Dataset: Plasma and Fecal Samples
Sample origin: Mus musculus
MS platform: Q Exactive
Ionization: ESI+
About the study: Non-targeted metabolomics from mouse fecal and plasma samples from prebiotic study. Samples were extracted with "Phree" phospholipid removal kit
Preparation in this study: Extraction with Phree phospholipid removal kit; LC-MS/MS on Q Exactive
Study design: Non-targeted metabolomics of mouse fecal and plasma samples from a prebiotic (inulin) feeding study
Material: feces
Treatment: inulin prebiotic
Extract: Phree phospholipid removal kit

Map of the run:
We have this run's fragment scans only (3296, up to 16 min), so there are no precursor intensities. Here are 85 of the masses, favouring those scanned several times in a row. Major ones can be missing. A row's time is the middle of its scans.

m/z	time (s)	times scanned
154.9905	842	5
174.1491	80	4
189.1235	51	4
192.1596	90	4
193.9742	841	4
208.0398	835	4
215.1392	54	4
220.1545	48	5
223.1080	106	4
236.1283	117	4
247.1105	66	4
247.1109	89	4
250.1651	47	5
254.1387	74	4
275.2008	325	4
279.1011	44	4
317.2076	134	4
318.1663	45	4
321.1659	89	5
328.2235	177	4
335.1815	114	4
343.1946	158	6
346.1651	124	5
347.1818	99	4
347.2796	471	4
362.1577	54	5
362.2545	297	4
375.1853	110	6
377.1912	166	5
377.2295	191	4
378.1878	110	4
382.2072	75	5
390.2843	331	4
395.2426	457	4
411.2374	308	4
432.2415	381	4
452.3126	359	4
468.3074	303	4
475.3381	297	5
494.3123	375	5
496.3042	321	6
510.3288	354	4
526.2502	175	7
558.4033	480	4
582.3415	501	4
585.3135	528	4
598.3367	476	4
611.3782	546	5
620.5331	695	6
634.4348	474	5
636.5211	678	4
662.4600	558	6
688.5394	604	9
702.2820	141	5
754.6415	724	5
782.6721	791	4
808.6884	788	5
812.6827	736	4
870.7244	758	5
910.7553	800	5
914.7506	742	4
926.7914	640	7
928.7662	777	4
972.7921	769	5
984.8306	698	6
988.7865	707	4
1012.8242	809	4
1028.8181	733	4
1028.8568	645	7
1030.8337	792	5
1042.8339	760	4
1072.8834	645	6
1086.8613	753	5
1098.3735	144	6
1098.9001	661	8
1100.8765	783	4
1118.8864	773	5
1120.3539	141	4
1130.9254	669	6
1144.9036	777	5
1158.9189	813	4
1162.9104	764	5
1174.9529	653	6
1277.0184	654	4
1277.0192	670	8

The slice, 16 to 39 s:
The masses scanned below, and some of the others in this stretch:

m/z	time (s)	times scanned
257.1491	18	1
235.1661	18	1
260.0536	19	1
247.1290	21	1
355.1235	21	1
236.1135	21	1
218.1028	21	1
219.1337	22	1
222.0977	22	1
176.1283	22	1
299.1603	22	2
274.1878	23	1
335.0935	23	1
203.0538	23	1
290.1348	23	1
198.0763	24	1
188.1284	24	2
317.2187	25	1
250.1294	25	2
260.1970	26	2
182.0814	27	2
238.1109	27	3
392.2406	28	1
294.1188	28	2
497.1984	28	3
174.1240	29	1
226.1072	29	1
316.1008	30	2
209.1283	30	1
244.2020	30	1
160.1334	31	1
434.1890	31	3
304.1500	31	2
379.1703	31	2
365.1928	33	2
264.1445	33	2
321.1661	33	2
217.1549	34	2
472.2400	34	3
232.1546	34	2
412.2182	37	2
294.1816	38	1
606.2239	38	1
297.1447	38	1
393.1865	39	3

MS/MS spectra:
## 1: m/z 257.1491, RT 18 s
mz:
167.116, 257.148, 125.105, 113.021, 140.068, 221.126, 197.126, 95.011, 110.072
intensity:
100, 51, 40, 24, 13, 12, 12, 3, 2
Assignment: C10H22N2NaO4+; most likely C10H22N2O4 as [M+Na]+. No structure assigned. (p = 0.94).
Peak assignments:
257.148 = C10H22N2NaO4+ precursor
197.126 = C8H18N2NaO2+ (C2H4O2 lost)
167.116 = C7H16N2NaO+ (C3H6O3 lost)
140.068 = C5H11NNaO2+
125.105 = C5H14N2Na+
113.021 = C3H6NaO3+

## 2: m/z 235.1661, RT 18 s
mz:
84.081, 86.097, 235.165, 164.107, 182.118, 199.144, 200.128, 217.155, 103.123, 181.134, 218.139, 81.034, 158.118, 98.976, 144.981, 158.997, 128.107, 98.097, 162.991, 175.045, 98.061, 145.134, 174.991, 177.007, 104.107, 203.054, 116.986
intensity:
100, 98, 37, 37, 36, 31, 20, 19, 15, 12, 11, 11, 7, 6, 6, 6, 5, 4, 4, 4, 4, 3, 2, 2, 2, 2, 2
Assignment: C10H23N2O4+; most likely C10H22N2O4 as [M+H]+. No structure assigned. (p = 0.96).
Peak assignments:
235.165 = C10H23N2O4+ precursor
218.139 = C10H20NO4+ (NH3 lost)
217.155 = C10H21N2O3+ (H2O lost)
200.128 = C10H18NO3+ (H2O + NH3 lost)
199.144 = C10H19N2O2+ (2 H2O lost)
182.118 = C10H16NO2+ (2 H2O + NH3 lost)
181.134 = C10H17N2O+ (3 H2O lost)
164.107 = C10H14NO+
158.118 = C8H16NO2+ (C2H7NO2 lost)
128.107 = C7H14NO+
103.123 = C5H15N2+
98.097 = C6H12N+
86.097 = C5H12N+
84.081 = C5H10N+
81.034 = C5H5O+
Possible structures for C10H22N2O4 [M+H]+ (probability):
1-(5-aminopentylamino)-3,4,5-trihydroxypentan-2-one, NCCCCCNCC(=O)C(O)C(O)CO 39%
NCCCCCNCC1OC(O)C(O)C1O (in silico) 3%
none of these 58%

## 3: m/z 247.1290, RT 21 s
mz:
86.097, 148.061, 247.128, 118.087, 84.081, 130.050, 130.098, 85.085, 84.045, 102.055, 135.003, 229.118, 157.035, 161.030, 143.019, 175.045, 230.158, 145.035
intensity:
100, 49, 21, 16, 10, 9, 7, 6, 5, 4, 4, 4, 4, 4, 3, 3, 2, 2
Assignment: C10H19N2O5+; most likely C10H18N2O5 as [M+H]+. No structure assigned. (p = 0.97).
Peak assignments:
247.128 = C10H19N2O5+ precursor
148.061 = C5H10NO4+ (C5H9NO lost)
130.050 = C5H8NO3+
118.087 = C5H12NO2+
102.055 = C4H8NO2+
86.097 = C5H12N+
84.081 = C5H10N+
84.045 = C4H6NO+

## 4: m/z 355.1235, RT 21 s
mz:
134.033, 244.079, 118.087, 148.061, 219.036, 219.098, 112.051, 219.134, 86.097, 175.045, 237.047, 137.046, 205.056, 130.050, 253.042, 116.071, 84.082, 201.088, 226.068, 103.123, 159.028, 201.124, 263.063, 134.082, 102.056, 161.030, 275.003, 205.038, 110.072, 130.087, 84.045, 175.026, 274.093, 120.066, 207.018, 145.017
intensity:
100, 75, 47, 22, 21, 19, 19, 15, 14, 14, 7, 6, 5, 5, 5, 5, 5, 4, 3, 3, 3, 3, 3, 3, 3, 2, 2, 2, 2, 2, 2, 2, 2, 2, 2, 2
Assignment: Low-mass fragments fit 118.087 C5H12NO2+, 86.097 C5H12N+.

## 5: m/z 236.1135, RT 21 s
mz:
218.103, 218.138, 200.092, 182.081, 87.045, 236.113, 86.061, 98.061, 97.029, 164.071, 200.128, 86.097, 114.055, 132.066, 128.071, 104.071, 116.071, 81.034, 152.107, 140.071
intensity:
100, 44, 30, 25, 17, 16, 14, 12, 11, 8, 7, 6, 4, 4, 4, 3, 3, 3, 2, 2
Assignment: C9H18NO6+; most likely C9H17NO6 as [M+H]+. No structure assigned. (p = 0.98). Class: Carboxylic acids and derivatives.
Peak assignments:
236.113 = C9H18NO6+ precursor
218.103 = C9H16NO5+ (H2O lost)
200.092 = C9H14NO4+ (2 H2O lost)
182.081 = C9H12NO3+ (3 H2O lost)
164.071 = C9H10NO2+
114.055 = C5H8NO2+
98.061 = C5H8NO+
97.029 = C5H5O2+
87.045 = C4H7O2+
86.097 = C5H12N+
86.061 = C4H8NO+

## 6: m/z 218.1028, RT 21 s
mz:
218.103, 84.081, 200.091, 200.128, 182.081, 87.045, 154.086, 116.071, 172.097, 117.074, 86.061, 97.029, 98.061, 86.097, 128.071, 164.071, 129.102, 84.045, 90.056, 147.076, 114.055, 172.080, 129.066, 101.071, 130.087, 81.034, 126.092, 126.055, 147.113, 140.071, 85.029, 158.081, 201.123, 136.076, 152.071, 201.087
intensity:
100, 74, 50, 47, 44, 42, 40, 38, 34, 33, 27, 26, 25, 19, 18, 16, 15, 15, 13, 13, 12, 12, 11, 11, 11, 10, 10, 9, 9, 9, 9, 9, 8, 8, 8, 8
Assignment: Comes out with scan 5, and the two masses fit one molecule, C9H17NO6, as [M+H]+ there and [M+H-H2O]+ here. So this ion is probably C9H16NO5+.
Peak assignments:
218.103 = C9H16NO5+ precursor
182.081 = C9H12NO3+ (2 H2O lost)
172.097 = C8H14NO3+ (CH2O2 lost)
164.071 = C9H10NO2+ (3 H2O lost)
158.081 = C7H12NO3+ (C2H4O2 lost)
154.086 = C8H12NO2+ (CH2O2 + H2O lost)
152.071 = C8H10NO2+
140.071 = C7H10NO2+ (C2H6O3 lost)
136.076 = C8H10NO+
130.087 = C6H12NO2+ (C3H4O3 lost)
128.071 = C6H10NO2+ (C3H6O3 lost)
126.092 = C7H12NO+ (C2H4O4 lost)
126.055 = C6H8NO2+ (C3H8O3 lost)
116.071 = C5H10NO2+
114.055 = C5H8NO2+
98.061 = C5H8NO+
97.029 = C5H5O2+
90.056 = C3H8NO2+
87.045 = C4H7O2+
86.097 = C5H12N+
86.061 = C4H8NO+
85.029 = C4H5O2+
84.081 = C5H10N+
84.045 = C4H6NO+
81.034 = C5H5O+

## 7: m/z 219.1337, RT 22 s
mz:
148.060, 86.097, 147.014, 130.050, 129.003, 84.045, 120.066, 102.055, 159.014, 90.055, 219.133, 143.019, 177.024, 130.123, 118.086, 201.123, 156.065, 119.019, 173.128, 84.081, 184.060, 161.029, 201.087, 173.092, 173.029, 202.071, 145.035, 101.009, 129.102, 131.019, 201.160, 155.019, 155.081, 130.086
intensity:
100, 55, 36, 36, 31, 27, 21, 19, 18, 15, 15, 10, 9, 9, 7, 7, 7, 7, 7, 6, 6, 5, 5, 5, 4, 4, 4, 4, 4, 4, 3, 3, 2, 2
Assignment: The ion is C9H19N2O4+. (p = 0.98).
Peak assignments:
219.133 = C9H19N2O4+ precursor
201.123 = C9H17N2O3+ (H2O lost)
173.128 = C8H17N2O2+ (CH2O2 lost)
173.092 = C7H13N2O3+ (C2H6O lost)
156.065 = C7H10NO3+
148.060 = C5H10NO4+ (C4H9N lost)
130.123 = C7H16NO+ (C2H3NO3 lost)
130.050 = C5H8NO3+ (C4H11NO lost)
120.066 = C4H10NO3+ (C5H9NO lost)
118.086 = C5H12NO2+
102.055 = C4H8NO2+
90.055 = C3H8NO2+
86.097 = C5H12N+
84.081 = C5H10N+
84.045 = C4H6NO+

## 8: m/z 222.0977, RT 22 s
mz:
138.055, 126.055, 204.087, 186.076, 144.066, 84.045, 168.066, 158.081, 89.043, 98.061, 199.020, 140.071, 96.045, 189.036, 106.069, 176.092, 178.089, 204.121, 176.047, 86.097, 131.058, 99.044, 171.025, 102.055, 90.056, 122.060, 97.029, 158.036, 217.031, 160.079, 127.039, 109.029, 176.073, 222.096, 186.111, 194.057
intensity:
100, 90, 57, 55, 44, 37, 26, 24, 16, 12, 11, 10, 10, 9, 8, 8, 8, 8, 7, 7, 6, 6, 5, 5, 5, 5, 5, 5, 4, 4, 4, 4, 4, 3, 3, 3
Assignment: C8H16NO6+; most likely C8H15NO6 as [M+H]+. No structure assigned. (p = 0.96). Class: Organooxygen compounds.
Peak assignments:
222.096 = C8H16NO6+ precursor
204.087 = C8H14NO5+ (H2O lost)
186.076 = C8H12NO4+ (2 H2O lost)
176.092 = C7H14NO4+ (CH2O2 lost)
168.066 = C8H10NO3+ (3 H2O lost)
158.081 = C7H12NO3+ (CH2O2 + H2O lost)
144.066 = C6H10NO3+ (C2H6O3 lost)
140.071 = C7H10NO2+
138.055 = C7H8NO2+
126.055 = C6H8NO2+
122.060 = C7H8NO+
102.055 = C4H8NO2+
99.044 = C5H7O2+
98.061 = C5H8NO+
97.029 = C5H5O2+
96.045 = C5H6NO+
90.056 = C3H8NO2+
86.097 = C5H12N+
84.045 = C4H6NO+
Possible structures for C8H15NO6 [M+H]+ (probability):
N-Acetyl-D-Mannosamine, CC(=O)NC(C=O)C(O)C(O)C(O)CO 11%
N-acetylglucosamine, CC(=O)NC1C(O)OC(CO)C(O)C1O 10%
CN(C=O)C1C(O)OC(CO)C(O)C1O 4%
none of these 75%

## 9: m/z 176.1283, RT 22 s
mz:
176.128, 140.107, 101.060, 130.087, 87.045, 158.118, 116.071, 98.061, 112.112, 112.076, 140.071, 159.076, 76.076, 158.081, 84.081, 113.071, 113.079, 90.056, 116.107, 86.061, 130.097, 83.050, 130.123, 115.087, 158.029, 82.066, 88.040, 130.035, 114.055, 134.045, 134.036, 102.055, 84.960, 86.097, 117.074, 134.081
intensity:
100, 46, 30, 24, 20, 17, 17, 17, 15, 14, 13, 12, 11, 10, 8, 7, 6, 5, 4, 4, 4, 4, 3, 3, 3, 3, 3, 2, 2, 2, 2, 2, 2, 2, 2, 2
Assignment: C8H18NO3+; most likely C8H17NO3 as [M+H]+. No structure assigned. (p = 0.96).
Peak assignments:
176.128 = C8H18NO3+ precursor
158.118 = C8H16NO2+ (H2O lost)
140.107 = C8H14NO+ (2 H2O lost)
130.123 = C7H16NO+ (CH2O2 lost)
130.087 = C6H12NO2+ (C2H6O lost)
116.107 = C6H14NO+ (C2H4O2 lost)
116.071 = C5H10NO2+ (C3H8O lost)
114.055 = C5H8NO2+
112.112 = C7H14N+ (CH2O2 + H2O lost)
112.076 = C6H10NO+
102.055 = C4H8NO2+ (C4H10O lost)
101.060 = C5H9O2+ (C3H9NO lost)
98.061 = C5H8NO+
90.056 = C3H8NO2+ (C5H10O lost)
88.040 = C3H6NO2+ (C5H12O lost)
87.045 = C4H7O2+ (C4H11NO lost)
86.097 = C5H12N+ (C3H6O3 lost)
86.061 = C4H8NO+ (C4H10O2 lost)
84.081 = C5H10N+ (C3H8O3 lost)
83.050 = C5H7O+
82.066 = C5H8N+
76.076 = C3H10NO+
Possible structures for C8H17NO3 [M+H]+ (probability):
5-(3-hydroxypropylamino)pentanoic acid, O=C(O)CCCCNCCCO 26%
none of these 74%

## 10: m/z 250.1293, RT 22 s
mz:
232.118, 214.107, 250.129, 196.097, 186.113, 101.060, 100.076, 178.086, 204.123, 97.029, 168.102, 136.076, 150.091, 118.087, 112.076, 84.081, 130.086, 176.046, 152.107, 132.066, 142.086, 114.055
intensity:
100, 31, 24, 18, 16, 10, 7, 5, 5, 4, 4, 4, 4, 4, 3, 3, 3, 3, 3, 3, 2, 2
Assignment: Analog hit: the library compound | CC(CO)NC(C=O)C(O)C(O)C(O)CO | [M+H]+ | delta +12.0000 | +C. That gives C10H19NO6 ([M+H]+). The link is tentative.
Peak assignments:
250.129 = C10H20NO6+ precursor
232.118 = C10H18NO5+ (H2O lost)
214.107 = C10H16NO4+ (2 H2O lost)
196.097 = C10H14NO3+ (3 H2O lost)
186.113 = C9H16NO3+ (CH2O2 + H2O lost)
178.086 = C10H12NO2+
168.102 = C9H14NO2+
150.091 = C9H12NO+
142.086 = C7H12NO2+
136.076 = C8H10NO+
130.086 = C6H12NO2+
118.087 = C5H12NO2+
114.055 = C5H8NO2+
112.076 = C6H10NO+
100.076 = C5H10NO+
97.029 = C5H5O2+
84.081 = C5H10N+

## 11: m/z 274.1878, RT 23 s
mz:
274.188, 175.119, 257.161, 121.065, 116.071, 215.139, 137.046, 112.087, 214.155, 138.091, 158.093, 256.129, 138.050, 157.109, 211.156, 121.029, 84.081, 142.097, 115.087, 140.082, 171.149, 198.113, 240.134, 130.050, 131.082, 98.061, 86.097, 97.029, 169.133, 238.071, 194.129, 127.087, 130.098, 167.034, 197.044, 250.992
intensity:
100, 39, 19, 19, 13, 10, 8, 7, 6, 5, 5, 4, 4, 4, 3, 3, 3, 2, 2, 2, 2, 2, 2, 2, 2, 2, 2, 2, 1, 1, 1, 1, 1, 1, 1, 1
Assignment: C11H24N5O3+; most likely C11H23N5O3 as [M+H]+. No structure assigned. (p = 0.96).
Peak assignments:
274.188 = C11H24N5O3+ precursor
257.161 = C11H21N4O3+ (NH3 lost)
215.139 = C10H19N2O3+ (CH5N3 lost)
214.155 = C10H20N3O2+ (CH4N2O lost)
211.156 = C10H19N4O+ (CH5NO2 lost)
175.119 = C6H15N4O2+ (C5H9NO lost)
171.149 = C9H19N2O+
158.093 = C6H12N3O2+
157.109 = C6H13N4O+
142.097 = C6H12N3O+
140.082 = C6H10N3O+
138.091 = C8H12NO+
137.046 = C5H5N4O+
131.082 = C5H11N2O2+
130.050 = C5H8NO3+
121.065 = C8H9O+
121.029 = C7H5O2+
116.071 = C5H10NO2+
115.087 = C5H11N2O+
112.087 = C5H10N3+
98.061 = C5H8NO+
86.097 = C5H12N+
84.081 = C5H10N+

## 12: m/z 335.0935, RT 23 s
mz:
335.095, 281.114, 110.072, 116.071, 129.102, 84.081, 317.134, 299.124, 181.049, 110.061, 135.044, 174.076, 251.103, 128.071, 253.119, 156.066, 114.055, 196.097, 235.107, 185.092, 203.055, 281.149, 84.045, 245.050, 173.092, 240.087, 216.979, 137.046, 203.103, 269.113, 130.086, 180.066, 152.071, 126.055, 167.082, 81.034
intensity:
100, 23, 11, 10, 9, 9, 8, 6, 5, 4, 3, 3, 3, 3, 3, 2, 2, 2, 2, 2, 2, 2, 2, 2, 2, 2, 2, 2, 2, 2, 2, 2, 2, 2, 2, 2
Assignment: Low-mass fragments fit 129.102 C6H13N2O+, 128.071 C6H10NO2+, 126.055 C6H8NO2+, 116.071 C5H10NO2+, 114.055 C5H8NO2+, 110.061 C6H8NO+, 84.081 C5H10N+, 84.045 C4H6NO+, 81.034 C5H5O+. Commonly read as 84.081 (lysine or pipecolate immonium), though other structures fit.

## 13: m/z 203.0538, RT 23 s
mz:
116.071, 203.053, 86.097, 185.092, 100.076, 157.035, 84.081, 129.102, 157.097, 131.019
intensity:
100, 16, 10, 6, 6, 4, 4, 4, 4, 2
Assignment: Not annotated.

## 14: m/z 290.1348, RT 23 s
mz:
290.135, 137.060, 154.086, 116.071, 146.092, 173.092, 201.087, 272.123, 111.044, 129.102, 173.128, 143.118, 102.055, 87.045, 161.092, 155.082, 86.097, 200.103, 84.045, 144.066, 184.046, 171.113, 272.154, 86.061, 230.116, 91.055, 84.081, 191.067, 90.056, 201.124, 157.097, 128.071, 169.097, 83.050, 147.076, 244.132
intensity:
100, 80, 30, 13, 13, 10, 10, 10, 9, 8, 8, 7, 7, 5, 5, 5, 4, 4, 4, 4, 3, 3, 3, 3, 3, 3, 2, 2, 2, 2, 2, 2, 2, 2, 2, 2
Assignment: Ion formula probably C11H20N3O6+. (p = 0.80).
Peak assignments:
290.135 = C11H20N3O6+ precursor
272.123 = C11H18N3O5+ (H2O lost)
201.087 = C8H13N2O4+ (C3H7NO2 lost)
200.103 = C8H14N3O3+ (C3H6O3 lost)
173.128 = C8H17N2O2+
173.092 = C7H13N2O3+
171.113 = C8H15N2O2+
161.092 = C6H13N2O3+
155.082 = C7H11N2O2+
154.086 = C8H12NO2+
146.092 = C5H12N3O2+
144.066 = C6H10NO3+
143.118 = C7H15N2O+
137.060 = C8H9O2+
129.102 = C6H13N2O+
116.071 = C5H10NO2+
111.044 = C6H7O2+
102.055 = C4H8NO2+
87.045 = C4H7O2+
86.097 = C5H12N+
84.045 = C4H6NO+

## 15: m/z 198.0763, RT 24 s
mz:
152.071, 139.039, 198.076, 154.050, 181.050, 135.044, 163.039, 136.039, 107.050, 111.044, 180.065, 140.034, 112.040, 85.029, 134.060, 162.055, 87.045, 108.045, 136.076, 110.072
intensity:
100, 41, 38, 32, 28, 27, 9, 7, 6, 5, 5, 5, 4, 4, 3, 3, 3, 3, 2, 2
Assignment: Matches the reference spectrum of dopa. Formula C9H11NO4, ion [M+H]+, structure NC(Cc1ccc(O)c(O)c1)C(=O)O.
Peak assignments:
198.076 = C9H12NO4+ precursor
181.050 = C9H9O4+ (NH3 lost)
163.039 = C9H7O3+ (H2O + NH3 lost)
162.055 = C9H8NO2+ (2 H2O lost)
154.050 = C7H8NO3+ (C2H4O lost)
152.071 = C8H10NO2+ (CH2O2 lost)
140.034 = C6H6NO3+ (C3H6O lost)
139.039 = C7H7O3+ (C2H5NO lost)
135.044 = C8H7O2+ (CH5NO2 lost)
134.060 = C8H8NO+ (CH2O2 + H2O lost)
111.044 = C6H7O2+ (C3H5NO2 lost)
107.050 = C7H7O+ (C2H5NO3 lost)

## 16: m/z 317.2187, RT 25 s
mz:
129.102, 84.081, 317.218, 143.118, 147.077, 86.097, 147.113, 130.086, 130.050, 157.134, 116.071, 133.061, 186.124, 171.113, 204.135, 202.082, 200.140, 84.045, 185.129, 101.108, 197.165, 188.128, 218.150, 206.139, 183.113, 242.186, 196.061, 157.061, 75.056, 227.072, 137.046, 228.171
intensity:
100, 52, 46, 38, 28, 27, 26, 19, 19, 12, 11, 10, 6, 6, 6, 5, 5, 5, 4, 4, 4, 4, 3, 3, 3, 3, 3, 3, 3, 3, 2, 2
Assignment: C14H29N4O4+; most likely C14H28N4O4 as [M+H]+. No structure assigned. (p = 0.95).
Peak assignments:
317.218 = C14H29N4O4+ precursor
204.135 = C8H18N3O3+
202.082 = C7H12N3O4+
200.140 = C9H18N3O2+
186.124 = C8H16N3O2+
171.113 = C8H15N2O2+
157.134 = C8H17N2O+
147.113 = C6H15N2O2+
147.077 = C5H11N2O3+
143.118 = C7H15N2O+
133.061 = C4H9N2O3+
130.086 = C6H12NO2+
130.050 = C5H8NO3+
129.102 = C6H13N2O+
116.071 = C5H10NO2+
86.097 = C5H12N+
84.081 = C5H10N+
84.045 = C4H6NO+
Possible structures for C14H28N4O4 [M+H]+ (probability):
leucylglycyllysine, CC(C)CC(N)C(=O)NCC(=O)NC(CCCCN)C(=O)O 9%
isoleucylglycyllysine, CCC(C)C(N)C(=O)NCC(=O)NC(CCCCN)C(=O)O 7%
glycylisoleucyllysine, CCC(C)C(NC(=O)CN)C(=O)NC(CCCCN)C(=O)O 4%
none of these 80%

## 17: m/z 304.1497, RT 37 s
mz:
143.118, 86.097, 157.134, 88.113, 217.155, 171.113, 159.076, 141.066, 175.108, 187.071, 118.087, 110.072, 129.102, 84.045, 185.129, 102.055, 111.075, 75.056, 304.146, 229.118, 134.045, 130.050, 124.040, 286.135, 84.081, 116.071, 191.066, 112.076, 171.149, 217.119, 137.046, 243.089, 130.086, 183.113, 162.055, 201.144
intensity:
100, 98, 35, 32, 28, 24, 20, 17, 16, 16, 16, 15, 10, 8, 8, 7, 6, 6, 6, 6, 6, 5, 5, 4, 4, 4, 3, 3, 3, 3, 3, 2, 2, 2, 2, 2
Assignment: C12H22N3O6+; most likely C12H21N3O6 as [M+H]+. No structure assigned. (p = 0.94).
Peak assignments:
229.118 = C10H17N2O4+ (C2H5NO2 lost)
217.155 = C10H21N2O3+ (C2HNO3 lost)
187.071 = C7H11N2O4+
185.129 = C9H17N2O2+
175.108 = C7H15N2O3+
171.113 = C8H15N2O2+
159.076 = C6H11N2O3+
157.134 = C8H17N2O+
143.118 = C7H15N2O+
141.066 = C6H9N2O2+
134.045 = C4H8NO4+
130.050 = C5H8NO3+
129.102 = C6H13N2O+
124.040 = C6H6NO2+
118.087 = C5H12NO2+
110.072 = C5H8N3+
102.055 = C4H8NO2+
88.113 = C5H14N+
86.097 = C5H12N+
84.081 = C5H10N+
84.045 = C4H6NO+
75.056 = C2H7N2O+
Possible structures for C12H21N3O6 [M+H]+ (probability):
Gly-Ile-Asp, CCC(C)C(NC(=O)CN)C(=O)NC(CC(=O)O)C(=O)O 9%
Gly-Leu-Asp, CC(C)CC(NC(=O)CN)C(=O)NC(CC(=O)O)C(=O)O 4%
none of these 87%

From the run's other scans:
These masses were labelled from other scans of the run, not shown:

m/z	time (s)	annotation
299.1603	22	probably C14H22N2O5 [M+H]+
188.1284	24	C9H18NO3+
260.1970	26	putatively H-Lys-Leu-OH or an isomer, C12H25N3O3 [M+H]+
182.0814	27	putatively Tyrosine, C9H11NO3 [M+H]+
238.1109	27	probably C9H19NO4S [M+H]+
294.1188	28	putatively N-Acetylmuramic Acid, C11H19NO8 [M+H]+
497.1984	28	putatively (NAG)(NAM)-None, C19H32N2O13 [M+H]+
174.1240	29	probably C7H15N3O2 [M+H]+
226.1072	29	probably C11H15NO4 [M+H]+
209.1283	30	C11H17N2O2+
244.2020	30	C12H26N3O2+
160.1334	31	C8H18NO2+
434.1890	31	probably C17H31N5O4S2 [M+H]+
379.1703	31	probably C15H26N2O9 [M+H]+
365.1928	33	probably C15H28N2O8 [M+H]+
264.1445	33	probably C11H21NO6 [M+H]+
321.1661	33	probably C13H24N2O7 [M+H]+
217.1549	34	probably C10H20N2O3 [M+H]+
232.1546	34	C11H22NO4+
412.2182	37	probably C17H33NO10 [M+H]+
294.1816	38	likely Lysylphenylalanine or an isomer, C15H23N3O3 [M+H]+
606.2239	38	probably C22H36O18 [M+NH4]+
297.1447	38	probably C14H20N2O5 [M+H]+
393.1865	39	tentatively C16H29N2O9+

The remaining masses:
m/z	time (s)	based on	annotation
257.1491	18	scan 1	probably C10H22N2O4 [M+Na]+
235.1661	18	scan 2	probably C10H22N2O4 [M+H]+
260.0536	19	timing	probably [M+K]+ of the molecule that gives 222.0977 (C8H15NO6)
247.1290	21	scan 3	probably C10H18N2O5 [M+H]+
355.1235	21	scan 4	unlabelled
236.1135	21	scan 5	probably C9H17NO6 [M+H]+
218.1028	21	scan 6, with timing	probably [M+H-H2O]+ of the molecule that gives 236.1135 (C9H17NO6)
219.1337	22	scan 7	C9H19N2O4+
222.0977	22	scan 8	probably C8H15NO6 [M+H]+
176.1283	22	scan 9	probably C8H17NO3 [M+H]+
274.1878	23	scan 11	probably C11H23N5O3 [M+H]+
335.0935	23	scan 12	unlabelled
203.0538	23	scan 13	unlabelled
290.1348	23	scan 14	tentatively C11H20N3O6+
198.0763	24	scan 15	putatively dopa, C9H11NO4 [M+H]+
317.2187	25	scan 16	probably C14H28N4O4 [M+H]+
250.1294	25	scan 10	probably C10H19NO6 [M+H]+
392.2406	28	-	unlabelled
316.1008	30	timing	probably [M+Na]+ of the molecule that gives 294.1188 (putatively N-Acetylmuramic Acid)
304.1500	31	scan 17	probably C12H21N3O6 [M+H]+
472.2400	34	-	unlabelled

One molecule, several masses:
- At 21 s, 2 masses probably come from one molecule, C9H17NO6: 236.1135 [M+H]+ and 218.1028 [M+H-H2O]+.
- At 22 s, 2 masses probably come from one molecule, C8H15NO6: 222.0977 [M+H]+ and 260.0536 [M+K]+.
- At 28 s, 2 masses probably come from one molecule, putatively N-Acetylmuramic Acid (C11H19NO8): 294.1188 [M+H]+ and 316.1008 [M+Na]+.